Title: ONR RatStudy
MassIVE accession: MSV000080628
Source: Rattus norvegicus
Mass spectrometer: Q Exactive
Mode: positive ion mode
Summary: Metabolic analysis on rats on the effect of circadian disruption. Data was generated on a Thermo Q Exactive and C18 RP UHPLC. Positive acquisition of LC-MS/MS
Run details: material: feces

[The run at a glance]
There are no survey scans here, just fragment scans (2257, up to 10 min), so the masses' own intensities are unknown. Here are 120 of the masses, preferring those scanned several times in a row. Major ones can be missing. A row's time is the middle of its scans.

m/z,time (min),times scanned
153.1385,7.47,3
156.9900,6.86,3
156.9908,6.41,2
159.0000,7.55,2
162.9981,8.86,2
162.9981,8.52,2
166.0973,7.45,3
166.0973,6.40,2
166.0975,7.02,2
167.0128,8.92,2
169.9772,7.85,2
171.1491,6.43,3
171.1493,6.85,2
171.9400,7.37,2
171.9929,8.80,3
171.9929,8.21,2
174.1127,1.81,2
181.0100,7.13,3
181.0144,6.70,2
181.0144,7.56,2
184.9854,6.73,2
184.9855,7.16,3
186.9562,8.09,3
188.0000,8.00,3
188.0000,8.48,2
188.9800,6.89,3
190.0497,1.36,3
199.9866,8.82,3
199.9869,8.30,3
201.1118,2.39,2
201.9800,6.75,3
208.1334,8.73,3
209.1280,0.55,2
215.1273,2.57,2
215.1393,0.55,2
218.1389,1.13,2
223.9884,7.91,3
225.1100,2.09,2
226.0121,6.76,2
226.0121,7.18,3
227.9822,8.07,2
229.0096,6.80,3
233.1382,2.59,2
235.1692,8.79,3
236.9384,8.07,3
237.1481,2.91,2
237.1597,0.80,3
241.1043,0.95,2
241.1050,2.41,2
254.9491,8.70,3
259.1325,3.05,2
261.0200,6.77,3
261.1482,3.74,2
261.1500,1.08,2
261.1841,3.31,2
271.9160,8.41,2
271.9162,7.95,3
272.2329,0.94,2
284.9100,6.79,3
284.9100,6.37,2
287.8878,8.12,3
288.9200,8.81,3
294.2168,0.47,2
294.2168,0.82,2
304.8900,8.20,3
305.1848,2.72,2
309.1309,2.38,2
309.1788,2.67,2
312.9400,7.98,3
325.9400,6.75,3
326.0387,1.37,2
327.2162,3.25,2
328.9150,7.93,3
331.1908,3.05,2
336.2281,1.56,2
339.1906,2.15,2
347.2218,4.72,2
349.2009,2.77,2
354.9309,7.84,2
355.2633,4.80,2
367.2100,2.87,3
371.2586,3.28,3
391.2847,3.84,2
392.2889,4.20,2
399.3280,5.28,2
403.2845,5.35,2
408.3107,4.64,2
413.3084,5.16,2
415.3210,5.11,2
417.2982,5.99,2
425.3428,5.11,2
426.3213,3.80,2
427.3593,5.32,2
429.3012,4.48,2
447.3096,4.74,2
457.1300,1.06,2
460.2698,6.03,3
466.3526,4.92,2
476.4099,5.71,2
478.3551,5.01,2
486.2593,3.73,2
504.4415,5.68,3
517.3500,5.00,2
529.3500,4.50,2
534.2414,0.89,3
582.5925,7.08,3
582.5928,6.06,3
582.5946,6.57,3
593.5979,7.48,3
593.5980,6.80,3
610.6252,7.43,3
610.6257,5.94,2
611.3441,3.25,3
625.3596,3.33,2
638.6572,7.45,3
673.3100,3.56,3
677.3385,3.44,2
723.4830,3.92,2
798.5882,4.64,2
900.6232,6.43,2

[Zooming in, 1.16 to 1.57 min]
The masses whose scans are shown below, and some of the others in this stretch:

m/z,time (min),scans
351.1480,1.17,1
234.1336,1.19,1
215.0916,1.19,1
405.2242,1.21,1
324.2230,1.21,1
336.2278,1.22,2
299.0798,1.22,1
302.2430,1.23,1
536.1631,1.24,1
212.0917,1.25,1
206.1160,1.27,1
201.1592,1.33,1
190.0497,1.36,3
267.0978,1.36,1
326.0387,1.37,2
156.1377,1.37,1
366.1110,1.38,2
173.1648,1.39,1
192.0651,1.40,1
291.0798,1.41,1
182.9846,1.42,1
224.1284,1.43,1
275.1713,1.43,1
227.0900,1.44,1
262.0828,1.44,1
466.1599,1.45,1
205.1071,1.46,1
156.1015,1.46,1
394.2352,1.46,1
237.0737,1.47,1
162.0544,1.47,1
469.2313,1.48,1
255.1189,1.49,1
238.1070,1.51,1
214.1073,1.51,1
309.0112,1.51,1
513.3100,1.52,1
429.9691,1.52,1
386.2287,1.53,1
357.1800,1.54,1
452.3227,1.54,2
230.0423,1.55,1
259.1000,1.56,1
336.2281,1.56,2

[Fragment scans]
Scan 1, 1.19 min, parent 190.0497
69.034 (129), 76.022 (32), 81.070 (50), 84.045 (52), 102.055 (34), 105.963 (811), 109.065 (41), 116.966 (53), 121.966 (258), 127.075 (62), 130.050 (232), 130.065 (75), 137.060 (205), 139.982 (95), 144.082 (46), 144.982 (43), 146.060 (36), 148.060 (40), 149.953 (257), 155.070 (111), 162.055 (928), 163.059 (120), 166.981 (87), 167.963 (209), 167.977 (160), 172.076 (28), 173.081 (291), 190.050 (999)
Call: The ion is C10H8NO3+. This scan alone may not settle the call. Much of the strong signal is not assigned to this ion.

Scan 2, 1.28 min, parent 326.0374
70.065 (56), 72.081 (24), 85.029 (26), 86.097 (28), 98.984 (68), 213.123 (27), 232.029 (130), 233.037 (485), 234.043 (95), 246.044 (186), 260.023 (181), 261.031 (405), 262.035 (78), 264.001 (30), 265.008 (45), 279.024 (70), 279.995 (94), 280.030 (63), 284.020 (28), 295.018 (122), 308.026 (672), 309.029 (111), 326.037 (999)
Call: Peaks explained: 308.026 C11H10N5O2S2+, 246.044 C10H8N5OS+. [M+H]+ of C11H11N5O3S2, probably Urothion, CSc1c(C(O)CO)sc2nc3nc(N)[nH]c(=O)c3nc12. Likely class: Pteridines and derivatives.
Structure candidates for C11H11N5O3S2 [M+H]+, most likely first:
Urothion, CSc1c(C(O)CO)sc2nc3nc(N)[nH]c(=O)c3nc12: 0.77
none of these: 0.23

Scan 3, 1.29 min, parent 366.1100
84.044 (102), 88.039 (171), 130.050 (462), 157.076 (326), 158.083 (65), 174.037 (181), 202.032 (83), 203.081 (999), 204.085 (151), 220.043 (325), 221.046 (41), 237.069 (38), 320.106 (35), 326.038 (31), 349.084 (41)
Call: Assigned ions: 220.043 C11H10NO2S+, 203.081 C11H11N2O2+, 174.037 C10H8NS+, 157.076 C10H9N2+, 130.050 C5H8NO3+, 88.039 C3H6NO2+. Ion formula probably C16H20N3O5S+.
Structure candidates for C16H19N3O5S [M+H]+, most likely first:
CC(=O)NC(CSC(c1c[nH]c2ccccc12)C(N)C(=O)O)C(=O)O (in silico): 0.17
none of these: 0.83

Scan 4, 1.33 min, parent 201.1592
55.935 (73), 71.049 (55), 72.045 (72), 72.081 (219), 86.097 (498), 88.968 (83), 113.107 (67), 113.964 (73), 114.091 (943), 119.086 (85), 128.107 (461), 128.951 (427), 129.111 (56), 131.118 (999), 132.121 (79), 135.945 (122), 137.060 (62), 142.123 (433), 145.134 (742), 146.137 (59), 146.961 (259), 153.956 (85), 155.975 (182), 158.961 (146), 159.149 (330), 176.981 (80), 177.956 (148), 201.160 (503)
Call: Peaks explained: 145.134 C7H17N2O+, 131.118 C6H15N2O+, 114.091 C6H12NO+, 86.097 C5H12N+. Likely formula C10H20N2O2 ([M+H]+, ion C10H21N2O2+).

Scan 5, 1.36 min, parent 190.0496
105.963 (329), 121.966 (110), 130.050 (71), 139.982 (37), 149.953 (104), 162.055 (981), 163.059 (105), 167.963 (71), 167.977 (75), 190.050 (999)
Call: [M+H]+ of C10H7NO3, probably Kynurenic acid, O=C(O)c1cc(=O)c2ccccc2[nH]1. This scan alone may not settle the call.
Structure candidates for C10H7NO3 [M+H]+, most likely first:
Kynurenic acid, O=C(O)c1cc(=O)c2ccccc2[nH]1: 0.76
none of these: 0.24

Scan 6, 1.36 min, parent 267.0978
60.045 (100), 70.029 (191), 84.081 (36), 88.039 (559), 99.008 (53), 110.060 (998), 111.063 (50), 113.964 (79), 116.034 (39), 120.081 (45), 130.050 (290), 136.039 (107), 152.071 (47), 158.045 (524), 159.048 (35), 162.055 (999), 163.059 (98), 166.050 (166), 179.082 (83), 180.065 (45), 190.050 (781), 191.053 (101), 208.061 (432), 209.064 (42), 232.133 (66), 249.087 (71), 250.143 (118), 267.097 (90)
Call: [M+H]+ of C12H14N2O5; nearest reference CC(=O)NC(CC(=O)c1cccc(O)c1N)C(=O)O, or a close isomer.

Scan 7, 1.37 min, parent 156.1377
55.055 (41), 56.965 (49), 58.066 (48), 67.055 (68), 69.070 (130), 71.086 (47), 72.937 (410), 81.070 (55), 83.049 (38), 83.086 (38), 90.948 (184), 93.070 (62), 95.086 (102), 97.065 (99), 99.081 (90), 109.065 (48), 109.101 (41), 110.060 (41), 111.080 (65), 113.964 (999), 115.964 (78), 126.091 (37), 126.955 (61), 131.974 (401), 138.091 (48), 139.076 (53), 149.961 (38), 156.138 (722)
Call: Peaks explained: 97.065 C6H9O+, 95.086 C7H11+, 69.070 C5H9+. Ion formula probably C9H18NO+. Much of the strong signal is not assigned to this ion.

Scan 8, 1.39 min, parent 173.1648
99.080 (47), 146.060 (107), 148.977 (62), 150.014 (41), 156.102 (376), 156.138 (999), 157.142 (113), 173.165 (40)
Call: Assigned product ions: 156.138 C9H18NO+, 99.080 C6H11O+. Likely formula C9H20N2O ([M+H]+, ion C9H21N2O+).
Structure candidates for C9H20N2O [M+H]+, most likely first:
N-(3-aminopropyl)hexanamide, CCCCCC(=O)NCCCN (in silico): 0.13
N-(3-aminopropyl)-2,3-dimethylbutanamide, CC(C)C(C)C(=O)NCCCN: 0.05
N-(3-aminopropyl)-3-methylpentanamide, CCC(C)CC(=O)NCCCN: 0.03
none of these: 0.79

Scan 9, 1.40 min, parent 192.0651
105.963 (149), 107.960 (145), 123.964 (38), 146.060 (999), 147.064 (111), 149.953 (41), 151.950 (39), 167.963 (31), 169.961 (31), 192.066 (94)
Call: Likely formula C10H9NO3 ([M+H]+, ion C10H10NO3+).
Structure candidates for C10H9NO3 [M+H]+, most likely first:
5-hydroxyindole-3-acetic acid, O=C(O)Cc1c[nH]c2ccc(O)cc12: 0.21
(2-oxo-2,3-dihydro-1H-indol-3-yl)acetic acid, O=C(O)CC1C(O)=Nc2ccccc21: 0.09
none of these: 0.70

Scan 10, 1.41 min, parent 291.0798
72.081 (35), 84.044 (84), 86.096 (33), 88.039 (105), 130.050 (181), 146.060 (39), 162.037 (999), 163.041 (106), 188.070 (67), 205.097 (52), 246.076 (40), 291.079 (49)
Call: Likely formula C14H14N2O3S ([M+H]+, ion C14H15N2O3S+).
Structure candidates for C14H14N2O3S [M+H]+, most likely first:
2-acetamido-3-quinolin-4-ylsulfanylpropanoic acid, CC(=O)NC(CSc1ccnc2ccccc12)C(=O)O: 0.11
2-acetamido-3-quinolin-2-ylsulfanylpropanoic acid, CC(=O)NC(CSc1ccc2ccccc2n1)C(=O)O: 0.11
none of these: 0.78

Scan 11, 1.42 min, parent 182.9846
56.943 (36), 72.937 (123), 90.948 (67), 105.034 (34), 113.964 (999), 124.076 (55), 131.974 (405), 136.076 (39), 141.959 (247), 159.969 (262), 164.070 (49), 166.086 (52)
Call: Likely inorganic or metal-containing ion.

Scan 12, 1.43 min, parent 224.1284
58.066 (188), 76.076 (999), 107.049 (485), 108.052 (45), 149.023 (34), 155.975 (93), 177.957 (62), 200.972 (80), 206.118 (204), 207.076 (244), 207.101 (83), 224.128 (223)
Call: Fragment formulas: 207.101 C12H15O3+, 206.118 C12H16NO2+, 107.049 C7H7O+, 76.076 C3H10NO+, 58.066 C3H8N+. The ion is C12H18NO3+.

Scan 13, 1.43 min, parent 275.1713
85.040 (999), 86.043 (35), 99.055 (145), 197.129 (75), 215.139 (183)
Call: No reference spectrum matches. Ranked ion formulas (unconfirmed): C11H23N4O4+ 0.57. The first would be C11H22N4O4 as [M+H]+. Under C11H23N4O4+: fragment formulas: 215.139 C10H19N2O3+, 85.040 C3H5N2O+.

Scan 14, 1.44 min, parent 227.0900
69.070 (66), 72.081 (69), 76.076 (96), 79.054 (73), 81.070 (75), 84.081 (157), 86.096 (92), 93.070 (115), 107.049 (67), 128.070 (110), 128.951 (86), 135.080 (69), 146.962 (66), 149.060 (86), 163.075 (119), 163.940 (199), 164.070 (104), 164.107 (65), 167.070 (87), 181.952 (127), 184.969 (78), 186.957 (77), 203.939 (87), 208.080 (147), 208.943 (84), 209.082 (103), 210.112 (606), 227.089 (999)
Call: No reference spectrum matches. No formula scored well. Losses from the precursor: C2H4O2 to 167.070. Low-mass fragments fit 93.070 C7H9+, 84.081 C5H10N+, 81.070 C6H9+, 79.054 C6H7+, 76.076 C3H10NO+.

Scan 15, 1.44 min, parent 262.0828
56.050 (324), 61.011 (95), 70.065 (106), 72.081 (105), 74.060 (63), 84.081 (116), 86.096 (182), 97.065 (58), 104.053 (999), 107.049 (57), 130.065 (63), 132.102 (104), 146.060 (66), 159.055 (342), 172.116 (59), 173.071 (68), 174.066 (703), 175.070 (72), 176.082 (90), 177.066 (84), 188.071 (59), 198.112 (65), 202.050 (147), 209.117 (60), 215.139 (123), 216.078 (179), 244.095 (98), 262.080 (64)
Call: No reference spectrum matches. No formula scored well. Losses from the precursor: CH2O2 to 216.078. Low-mass fragments fit 86.096 C5H12N+, 84.081 C5H10N+, 72.081 C4H10N+, 70.065 C4H8N+, 56.050 C3H6N+.

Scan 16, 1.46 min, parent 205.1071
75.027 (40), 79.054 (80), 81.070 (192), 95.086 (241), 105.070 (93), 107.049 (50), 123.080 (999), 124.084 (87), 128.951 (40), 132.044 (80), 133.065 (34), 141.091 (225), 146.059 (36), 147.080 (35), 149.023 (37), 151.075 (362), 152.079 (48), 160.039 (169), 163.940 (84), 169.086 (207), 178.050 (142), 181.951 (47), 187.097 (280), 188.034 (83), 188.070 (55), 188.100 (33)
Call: Assigned ions: 187.097 C9H15O4+, 151.075 C9H11O2+, 123.080 C8H11O+. Likely formula C9H16O5 ([M+H]+, ion C9H17O5+).

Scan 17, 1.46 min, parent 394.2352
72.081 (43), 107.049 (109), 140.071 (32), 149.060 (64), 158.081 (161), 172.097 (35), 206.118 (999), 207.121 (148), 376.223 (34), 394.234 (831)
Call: Assigned ions: 206.118 C12H16NO2+, 158.081 C7H12NO3+. Likely formula C20H31N3O5 ([M+H]+, ion C20H32N3O5+).
Structure candidates for C20H31N3O5 [M+H]+, most likely first:
O=C(O)CCC(=O)NCCCCNCCCNC(=O)CCc1ccc(O)cc1 (in silico): 0.23
none of these: 0.77

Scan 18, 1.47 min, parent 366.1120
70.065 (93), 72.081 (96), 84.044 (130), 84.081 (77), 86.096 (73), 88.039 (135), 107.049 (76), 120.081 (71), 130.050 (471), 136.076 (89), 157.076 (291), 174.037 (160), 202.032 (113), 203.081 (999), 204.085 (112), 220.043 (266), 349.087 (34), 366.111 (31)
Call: Ion formula probably C16H20N3O5S+.
Structure candidates for C16H19N3O5S [M+H]+, most likely first:
CC(=O)NC(CSC(c1c[nH]c2ccccc12)C(N)C(=O)O)C(=O)O (in silico): 0.17
none of these: 0.83

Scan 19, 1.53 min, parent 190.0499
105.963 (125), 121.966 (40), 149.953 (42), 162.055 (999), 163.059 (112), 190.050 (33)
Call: [M+H]+ of C10H7NO3; a weak lead is Kynurenic acid, O=C(O)c1cc(=O)c2ccccc2[nH]1 or something close to it.
Structure candidates for C10H7NO3 [M+H]+, most likely first:
Kynurenic acid, O=C(O)c1cc(=O)c2ccccc2[nH]1: 0.27
8-hydroxy-2-quinolinecarboxylic acid, O=C(O)c1ccc2cccc(O)c2n1: 0.05
none of these: 0.68

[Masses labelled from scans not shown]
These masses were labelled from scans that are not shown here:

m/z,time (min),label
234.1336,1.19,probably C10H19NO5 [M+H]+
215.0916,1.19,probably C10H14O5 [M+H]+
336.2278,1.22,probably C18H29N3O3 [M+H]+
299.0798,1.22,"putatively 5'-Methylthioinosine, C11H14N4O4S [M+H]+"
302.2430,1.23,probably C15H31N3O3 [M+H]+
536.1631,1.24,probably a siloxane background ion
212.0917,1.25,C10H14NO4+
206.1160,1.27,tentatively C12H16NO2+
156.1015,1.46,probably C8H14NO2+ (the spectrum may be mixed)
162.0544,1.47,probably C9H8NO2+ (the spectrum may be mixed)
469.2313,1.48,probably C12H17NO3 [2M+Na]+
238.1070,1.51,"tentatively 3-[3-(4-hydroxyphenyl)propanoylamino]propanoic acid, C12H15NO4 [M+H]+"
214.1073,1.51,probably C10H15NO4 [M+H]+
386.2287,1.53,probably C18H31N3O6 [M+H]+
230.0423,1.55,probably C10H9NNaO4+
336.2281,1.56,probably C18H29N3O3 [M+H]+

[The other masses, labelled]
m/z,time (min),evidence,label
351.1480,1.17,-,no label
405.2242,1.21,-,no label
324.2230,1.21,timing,probably [M+Na]+ of the molecule that gives 302.2430 (C15H31N3O3)
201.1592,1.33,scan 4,probably C10H20N2O2 [M+H]+
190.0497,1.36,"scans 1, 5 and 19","likely Kynurenic acid, C10H7NO3 [M+H]+"
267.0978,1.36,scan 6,"tentatively CC(=O)NC(CC(=O)c1cccc(O)c1N)C(=O)O or an isomer, C12H14N2O5 [M+H]+"
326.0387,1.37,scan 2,"likely Urothion, C11H11N5O3S2 [M+H]+"
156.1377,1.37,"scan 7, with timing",probably [M+H-NH3]+ of the molecule that gives 173.1648 (C9H20N2O)
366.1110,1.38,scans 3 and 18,tentatively C16H20N3O5S+
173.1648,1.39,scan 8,probably C9H20N2O [M+H]+
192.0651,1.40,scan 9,probably C10H9NO3 [M+H]+
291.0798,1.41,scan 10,probably C14H14N2O3S [M+H]+
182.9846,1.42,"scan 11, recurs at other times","probably an inorganic or metal-containing ion (perhaps background, or a peak's tail)"
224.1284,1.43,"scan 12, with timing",probably [M+H]+ of the molecule that gives 469.2313 (C12H17NO3)
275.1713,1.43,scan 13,no label
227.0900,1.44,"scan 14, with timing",probably [M+Na]+ of the molecule that gives 205.1071 (C9H16O5)
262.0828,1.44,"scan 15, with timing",probably [M+K]+ of the molecule that gives 469.2313 (C12H17NO3)
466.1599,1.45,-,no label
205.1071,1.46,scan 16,probably C9H16O5 [M+H]+
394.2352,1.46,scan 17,probably C20H31N3O5 [M+H]+
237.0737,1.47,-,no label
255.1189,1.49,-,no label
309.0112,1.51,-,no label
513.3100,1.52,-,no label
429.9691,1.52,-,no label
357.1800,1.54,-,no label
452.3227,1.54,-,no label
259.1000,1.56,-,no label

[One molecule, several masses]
- At 1.23 min, 2 masses probably come from one molecule, C15H31N3O3: 302.2430 [M+H]+ and 324.2230 [M+Na]+.
- At 1.39 min, 2 masses probably come from one molecule, C9H20N2O: 173.1648 [M+H]+ and 156.1377 [M+H-NH3]+.
- At 1.46 min, 2 masses probably come from one molecule, C9H16O5: 205.1071 [M+H]+ and 227.0900 [M+Na]+.
- At 1.48 min, 3 masses probably come from one molecule, C12H17NO3: 469.2313 [2M+Na]+, 224.1284 [M+H]+ and 262.0828 [M+K]+.